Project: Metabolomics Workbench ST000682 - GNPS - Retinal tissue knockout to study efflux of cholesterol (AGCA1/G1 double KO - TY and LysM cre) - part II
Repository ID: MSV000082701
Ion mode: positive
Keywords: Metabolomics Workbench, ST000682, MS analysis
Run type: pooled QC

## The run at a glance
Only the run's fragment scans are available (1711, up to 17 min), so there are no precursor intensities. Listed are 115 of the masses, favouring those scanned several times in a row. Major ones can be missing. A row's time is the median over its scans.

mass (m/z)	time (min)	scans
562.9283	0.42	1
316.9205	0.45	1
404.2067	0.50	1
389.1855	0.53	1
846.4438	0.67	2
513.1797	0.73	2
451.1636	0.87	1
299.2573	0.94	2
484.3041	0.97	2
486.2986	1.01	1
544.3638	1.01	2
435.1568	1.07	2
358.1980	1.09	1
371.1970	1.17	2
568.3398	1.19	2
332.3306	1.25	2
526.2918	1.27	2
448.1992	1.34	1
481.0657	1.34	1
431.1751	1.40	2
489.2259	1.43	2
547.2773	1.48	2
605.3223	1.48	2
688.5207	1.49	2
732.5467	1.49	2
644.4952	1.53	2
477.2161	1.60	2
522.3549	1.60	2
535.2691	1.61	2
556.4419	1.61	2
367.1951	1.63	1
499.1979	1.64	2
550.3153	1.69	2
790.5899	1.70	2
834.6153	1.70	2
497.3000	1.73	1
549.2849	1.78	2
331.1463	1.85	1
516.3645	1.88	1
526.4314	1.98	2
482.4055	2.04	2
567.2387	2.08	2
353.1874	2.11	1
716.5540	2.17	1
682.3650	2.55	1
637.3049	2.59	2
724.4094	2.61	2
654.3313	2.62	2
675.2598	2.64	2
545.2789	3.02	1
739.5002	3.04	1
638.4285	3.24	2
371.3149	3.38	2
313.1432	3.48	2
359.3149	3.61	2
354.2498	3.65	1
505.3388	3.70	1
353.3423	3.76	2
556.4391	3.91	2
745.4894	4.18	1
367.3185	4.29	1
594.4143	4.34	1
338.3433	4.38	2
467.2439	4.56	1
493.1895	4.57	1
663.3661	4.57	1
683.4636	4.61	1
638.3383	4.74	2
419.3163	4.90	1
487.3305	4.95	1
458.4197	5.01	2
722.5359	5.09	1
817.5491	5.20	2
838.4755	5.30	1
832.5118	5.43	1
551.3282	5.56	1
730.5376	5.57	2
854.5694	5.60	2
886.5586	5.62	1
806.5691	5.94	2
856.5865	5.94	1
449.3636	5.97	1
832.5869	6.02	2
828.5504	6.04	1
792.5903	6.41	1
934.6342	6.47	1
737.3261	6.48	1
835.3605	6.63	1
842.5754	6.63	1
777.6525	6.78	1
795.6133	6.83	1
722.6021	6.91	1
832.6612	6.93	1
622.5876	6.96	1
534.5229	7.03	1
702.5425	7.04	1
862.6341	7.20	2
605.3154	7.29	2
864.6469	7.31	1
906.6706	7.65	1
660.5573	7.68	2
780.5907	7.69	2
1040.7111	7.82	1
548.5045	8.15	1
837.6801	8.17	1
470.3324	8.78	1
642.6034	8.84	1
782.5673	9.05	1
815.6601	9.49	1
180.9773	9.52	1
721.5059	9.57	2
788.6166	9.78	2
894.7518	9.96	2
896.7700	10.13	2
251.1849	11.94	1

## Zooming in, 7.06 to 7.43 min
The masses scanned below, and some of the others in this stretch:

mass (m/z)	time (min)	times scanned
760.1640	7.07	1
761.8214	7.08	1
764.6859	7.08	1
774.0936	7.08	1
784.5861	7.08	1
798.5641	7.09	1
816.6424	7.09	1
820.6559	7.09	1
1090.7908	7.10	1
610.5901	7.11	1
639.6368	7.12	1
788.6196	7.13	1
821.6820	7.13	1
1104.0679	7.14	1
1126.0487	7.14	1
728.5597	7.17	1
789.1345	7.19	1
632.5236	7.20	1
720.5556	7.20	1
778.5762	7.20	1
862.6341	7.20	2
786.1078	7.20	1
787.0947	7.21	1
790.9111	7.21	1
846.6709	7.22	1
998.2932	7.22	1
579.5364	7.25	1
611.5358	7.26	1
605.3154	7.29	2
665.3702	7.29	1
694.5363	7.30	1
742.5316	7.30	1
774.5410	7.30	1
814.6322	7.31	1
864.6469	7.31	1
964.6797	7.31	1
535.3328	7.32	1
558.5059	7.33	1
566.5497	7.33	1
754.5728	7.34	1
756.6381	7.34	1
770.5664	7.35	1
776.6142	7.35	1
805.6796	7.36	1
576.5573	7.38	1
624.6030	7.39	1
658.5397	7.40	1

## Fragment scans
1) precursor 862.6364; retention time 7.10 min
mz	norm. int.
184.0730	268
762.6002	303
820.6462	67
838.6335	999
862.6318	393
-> Tentative composition C50H89NO8P+.

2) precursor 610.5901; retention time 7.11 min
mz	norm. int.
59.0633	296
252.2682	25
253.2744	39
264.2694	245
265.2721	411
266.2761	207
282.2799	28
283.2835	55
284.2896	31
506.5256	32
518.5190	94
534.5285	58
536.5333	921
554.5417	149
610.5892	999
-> Likely inorganic or metal-containing ion. A better scan would help confirm this.

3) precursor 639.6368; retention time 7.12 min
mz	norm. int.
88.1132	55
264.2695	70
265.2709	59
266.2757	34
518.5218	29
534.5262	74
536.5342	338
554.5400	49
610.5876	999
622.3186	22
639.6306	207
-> Likely inorganic or metal-containing ion. A better scan would help confirm this.

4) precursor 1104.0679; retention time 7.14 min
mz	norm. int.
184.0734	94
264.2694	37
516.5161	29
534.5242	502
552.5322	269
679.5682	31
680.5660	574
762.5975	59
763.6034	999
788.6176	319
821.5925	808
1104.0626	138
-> Tentative composition C70H139N2O6+. A better scan would help confirm this. Much of the strong signal is not assigned to this ion.

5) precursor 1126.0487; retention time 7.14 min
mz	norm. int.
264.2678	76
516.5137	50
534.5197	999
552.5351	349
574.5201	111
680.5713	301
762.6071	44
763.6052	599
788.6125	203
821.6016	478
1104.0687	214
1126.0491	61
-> Tentative composition C70H138N2NaO6+. This ion alone may not settle the call. Much of the strong signal is not assigned to this ion.

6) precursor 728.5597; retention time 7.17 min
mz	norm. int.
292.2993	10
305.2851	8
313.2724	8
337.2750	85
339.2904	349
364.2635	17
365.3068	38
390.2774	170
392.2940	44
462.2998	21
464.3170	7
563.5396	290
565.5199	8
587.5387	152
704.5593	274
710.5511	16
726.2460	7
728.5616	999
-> Ion C41H79NO7P+, likely [M+H]+ of C41H78NO7P; structure open. Class: Glycerophospholipids. A better scan would help confirm this.
Assigned peaks: 728.5616 = C41H79NO7P+ precursor | 710.5511 = C41H77NO6P+ (loss of H2O) | 587.5387 = C39H71O3+ (loss of C2H8NO4P) | 563.5396 = C37H71O3+ (loss of C4H8NO4P) | 462.2998 = C23H45NO6P+ | 365.3068 = C23H41O3+ | 339.2904 = C21H39O3+ | 337.2750 = C21H37O3+

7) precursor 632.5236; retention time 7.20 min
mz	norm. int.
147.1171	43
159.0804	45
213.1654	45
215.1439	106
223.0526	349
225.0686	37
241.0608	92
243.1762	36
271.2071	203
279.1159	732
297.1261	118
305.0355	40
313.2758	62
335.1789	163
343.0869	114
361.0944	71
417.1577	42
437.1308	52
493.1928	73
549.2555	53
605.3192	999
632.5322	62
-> Ion formula C39H70NO5+; adduct and structure open. A better scan would help confirm this.

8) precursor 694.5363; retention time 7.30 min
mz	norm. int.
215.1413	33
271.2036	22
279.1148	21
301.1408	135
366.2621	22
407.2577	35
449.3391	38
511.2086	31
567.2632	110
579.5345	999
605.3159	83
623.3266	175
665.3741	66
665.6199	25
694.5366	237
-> Ion formula C37H77NO8P+; adduct and structure open.

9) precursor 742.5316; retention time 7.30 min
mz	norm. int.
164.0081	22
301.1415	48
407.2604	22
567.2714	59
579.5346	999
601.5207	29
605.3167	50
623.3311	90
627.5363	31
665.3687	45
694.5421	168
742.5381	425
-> Likely the lipid PE 34:0 (C39H78NO8P, [M+Na]+).
Assigned peaks: 742.5381 = C39H78NNaO8P+ precursor | 694.5421 = C37H77NO8P+ (loss of C2HNa)

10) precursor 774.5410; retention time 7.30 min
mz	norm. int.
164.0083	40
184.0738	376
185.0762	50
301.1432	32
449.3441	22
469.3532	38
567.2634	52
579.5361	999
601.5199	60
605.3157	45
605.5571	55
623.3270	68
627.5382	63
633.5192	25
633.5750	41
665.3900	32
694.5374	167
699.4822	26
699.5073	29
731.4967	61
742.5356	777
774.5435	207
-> Ion C43H78NNaO7P+, likely [M+Na]+ of C43H78NO7P; structure open. Class: Glycerophospholipids. A better scan would help confirm this.
Assigned peaks: 774.5435 = C43H78NNaO7P+ precursor | 731.4967 = C41H73NaO7P+ (loss of C2H5N) | 627.5382 = C41H71O4+ (loss of C2H7NNaO3P)

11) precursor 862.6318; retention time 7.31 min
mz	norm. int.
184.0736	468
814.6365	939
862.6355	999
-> Tentative composition C50H89NO8P+.

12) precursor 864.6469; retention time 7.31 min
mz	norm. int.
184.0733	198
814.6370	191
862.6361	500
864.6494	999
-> Tentative composition C50H91NO8P+.

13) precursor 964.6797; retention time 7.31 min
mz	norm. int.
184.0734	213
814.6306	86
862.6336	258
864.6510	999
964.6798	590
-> Ion C58H95NO8P+, likely [M+H]+ of C58H94NO8P; structure open. A better scan would help confirm this.
Assigned peaks: 964.6798 = C58H95NO8P+ precursor | 184.0734 = C5H15NO4P+

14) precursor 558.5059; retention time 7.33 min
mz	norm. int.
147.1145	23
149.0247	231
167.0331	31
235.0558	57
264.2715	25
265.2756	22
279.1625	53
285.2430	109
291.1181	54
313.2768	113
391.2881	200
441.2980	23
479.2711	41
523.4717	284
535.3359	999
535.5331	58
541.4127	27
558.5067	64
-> Ion formula C33H68NO5+; adduct and structure open. Much of the strong signal is not assigned to this ion.

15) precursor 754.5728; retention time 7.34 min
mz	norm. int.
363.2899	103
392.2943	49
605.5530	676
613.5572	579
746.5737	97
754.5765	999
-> Tentative composition C43H81NO7P+.
Assigned peaks: 754.5765 = C43H81NO7P+ precursor | 613.5572 = C41H73O3+ (loss of C2H8NO4P) | 605.5530 = C39H73O4+ (loss of C4H8NO3P) | 363.2899 = C23H39O3+

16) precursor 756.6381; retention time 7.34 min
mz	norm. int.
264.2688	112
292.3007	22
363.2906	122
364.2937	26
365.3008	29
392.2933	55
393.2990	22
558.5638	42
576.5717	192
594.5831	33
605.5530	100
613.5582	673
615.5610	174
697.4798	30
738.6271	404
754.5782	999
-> Ion formula C44H86NO8+; adduct and structure open. Class: Sphingolipids.
Assigned peaks: 738.6271 = C44H84NO7+ (loss of H2O) | 613.5582 = C41H73O3+ | 605.5530 = C39H73O4+ (loss of C5H13NO4) | 576.5717 = C38H74NO2+ (loss of C6H12O6) | 558.5638 = C38H72NO+ (loss of C6H14O7) | 392.2933 = C27H38NO+ | 363.2906 = C23H39O3+ | 264.2688 = C18H34N+

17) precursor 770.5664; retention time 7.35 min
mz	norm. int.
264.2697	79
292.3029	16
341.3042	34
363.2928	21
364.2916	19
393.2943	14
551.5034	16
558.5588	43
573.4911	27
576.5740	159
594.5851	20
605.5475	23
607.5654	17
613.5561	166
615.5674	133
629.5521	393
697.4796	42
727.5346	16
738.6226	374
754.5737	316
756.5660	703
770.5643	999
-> Tentative composition C41H82NNaO8P+.

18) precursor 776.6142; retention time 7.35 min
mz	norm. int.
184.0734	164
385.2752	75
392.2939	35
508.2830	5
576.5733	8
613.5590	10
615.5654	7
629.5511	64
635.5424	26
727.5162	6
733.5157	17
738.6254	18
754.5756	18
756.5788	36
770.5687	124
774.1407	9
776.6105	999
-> Level 3: PC 35:0 | C43H86NO8P | [M+H]+. Only the total of carbons and double bonds is known.
Assigned peaks: 776.6105 = C43H87NO8P+ precursor | 629.5511 = C41H73O4+ | 613.5590 = C41H73O3+ | 576.5733 = C38H74NO2+ | 385.2752 = C25H37O3+ | 184.0734 = C5H15NO4P+

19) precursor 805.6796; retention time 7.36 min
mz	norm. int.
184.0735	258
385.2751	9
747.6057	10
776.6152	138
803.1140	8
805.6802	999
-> Tentative composition C45H94N2O7P+.
Assigned peaks: 805.6802 = C45H94N2O7P+ precursor | 184.0735 = C5H15NO4P+

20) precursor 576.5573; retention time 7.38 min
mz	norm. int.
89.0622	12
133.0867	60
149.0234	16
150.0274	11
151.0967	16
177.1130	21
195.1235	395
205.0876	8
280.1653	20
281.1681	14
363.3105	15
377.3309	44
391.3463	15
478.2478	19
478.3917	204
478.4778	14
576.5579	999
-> Tentative composition C34H74NO5+.
Chance of each structure for C34H70O5 [M+NH4]+: CCCCCCCCCCCCCCCCCCCCCCCCCCOCCOCCOCCOCCO (in silico): 16% | none of these: 84%
Assigned peaks: 576.5579 = C34H74NO5+ precursor | 195.1235 = C8H19O5+

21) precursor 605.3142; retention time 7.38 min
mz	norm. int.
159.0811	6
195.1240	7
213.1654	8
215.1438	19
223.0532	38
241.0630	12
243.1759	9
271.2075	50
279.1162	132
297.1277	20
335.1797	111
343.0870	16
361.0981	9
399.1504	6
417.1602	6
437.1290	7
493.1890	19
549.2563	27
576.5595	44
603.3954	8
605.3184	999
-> Level 3: C33H50O6P2 | [M+H]+ | Bis (2,4-di-tert-butylphenyl) pentaerythritol diphosphite or isomer | CC(C)(C)c1ccc(OP2OCC3(CO2)COP(Oc2ccc(C(C)(C)C)cc2C(C)(C)C)OC3)c(C(C)(C)C)c1.
Assigned peaks: 605.3184 = C33H51O6P2+ precursor | 335.1797 = C19H28O3P+ | 297.1277 = C22H17O+ | 271.2075 = C19H27O+ | 243.1759 = C17H23O+ | 215.1438 = C15H19O+ | 213.1654 = C16H21+ | 159.0811 = C11H11O+

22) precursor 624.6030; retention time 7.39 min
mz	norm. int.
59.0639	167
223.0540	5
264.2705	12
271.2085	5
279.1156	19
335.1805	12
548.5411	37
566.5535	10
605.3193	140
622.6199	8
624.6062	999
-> Likely inorganic or metal-containing ion. A better scan would help confirm this.

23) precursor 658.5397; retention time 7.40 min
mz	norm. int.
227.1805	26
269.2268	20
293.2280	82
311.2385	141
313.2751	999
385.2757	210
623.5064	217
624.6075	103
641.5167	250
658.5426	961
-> Level 3: DG 16:0_22:6 | C41H68O5 | [M+NH4]+. Chain lengths come from the fragments; sn-positions and double-bond positions are open.
Assigned peaks: 658.5426 = C41H72NO5+ precursor | 641.5167 = C41H69O5+ (loss of NH3) | 623.5064 = C41H67O4+ (loss of H2O + NH3) | 385.2757 = C25H37O3+ | 313.2751 = C19H37O3+ | 311.2385 = C22H31O+ | 293.2280 = C22H29+

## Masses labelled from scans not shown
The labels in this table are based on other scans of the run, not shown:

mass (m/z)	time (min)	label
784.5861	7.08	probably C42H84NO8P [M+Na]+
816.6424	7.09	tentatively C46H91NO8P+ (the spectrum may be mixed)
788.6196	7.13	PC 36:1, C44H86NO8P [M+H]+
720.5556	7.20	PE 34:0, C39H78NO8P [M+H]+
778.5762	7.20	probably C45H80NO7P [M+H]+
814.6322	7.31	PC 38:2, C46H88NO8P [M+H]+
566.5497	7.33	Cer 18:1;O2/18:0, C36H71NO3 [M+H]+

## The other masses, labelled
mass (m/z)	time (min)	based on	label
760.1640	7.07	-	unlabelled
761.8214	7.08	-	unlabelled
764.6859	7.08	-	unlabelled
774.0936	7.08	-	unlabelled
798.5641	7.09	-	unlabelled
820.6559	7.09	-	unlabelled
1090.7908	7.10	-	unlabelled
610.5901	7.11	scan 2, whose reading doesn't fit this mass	unlabelled
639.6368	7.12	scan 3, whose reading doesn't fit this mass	unlabelled
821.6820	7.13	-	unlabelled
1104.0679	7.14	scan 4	tentatively C70H139N2O6+ (the spectrum may be mixed)
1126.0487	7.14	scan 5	tentatively C70H138N2NaO6+ (the spectrum may be mixed)
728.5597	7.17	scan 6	probably C41H78NO7P [M+H]+
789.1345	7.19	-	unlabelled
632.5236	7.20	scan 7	probably C39H70NO5+
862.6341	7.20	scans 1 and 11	tentatively C50H89NO8P+
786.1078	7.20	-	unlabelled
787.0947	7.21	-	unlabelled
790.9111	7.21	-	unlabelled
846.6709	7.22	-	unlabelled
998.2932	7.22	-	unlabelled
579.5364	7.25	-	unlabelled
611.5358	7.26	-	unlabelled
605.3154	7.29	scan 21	tentatively Bis (2,4-di-tert-butylphenyl) pentaerythritol diphosphite or an isomer, C33H50O6P2 [M+H]+, usually a lab contaminant
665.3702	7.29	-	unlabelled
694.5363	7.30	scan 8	probably C37H77NO8P+
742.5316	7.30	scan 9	likely PE 34:0, C39H78NO8P [M+Na]+
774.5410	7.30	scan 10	probably C43H78NO7P [M+Na]+
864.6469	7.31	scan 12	tentatively C50H91NO8P+
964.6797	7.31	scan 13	probably C58H94NO8P [M+H]+
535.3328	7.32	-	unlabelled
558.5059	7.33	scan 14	probably C33H68NO5+ (the spectrum may be mixed)
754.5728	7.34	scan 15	tentatively C43H81NO7P+
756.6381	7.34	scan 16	C44H86NO8+
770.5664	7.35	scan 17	tentatively C41H82NNaO8P+
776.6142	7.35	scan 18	PC 35:0, C43H86NO8P [M+H]+
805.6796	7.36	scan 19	tentatively C45H94N2O7P+
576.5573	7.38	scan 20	tentatively C34H74NO5+
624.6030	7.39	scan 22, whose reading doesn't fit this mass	unlabelled
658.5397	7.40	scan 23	DG 16:0_22:6, C41H68O5 [M+NH4]+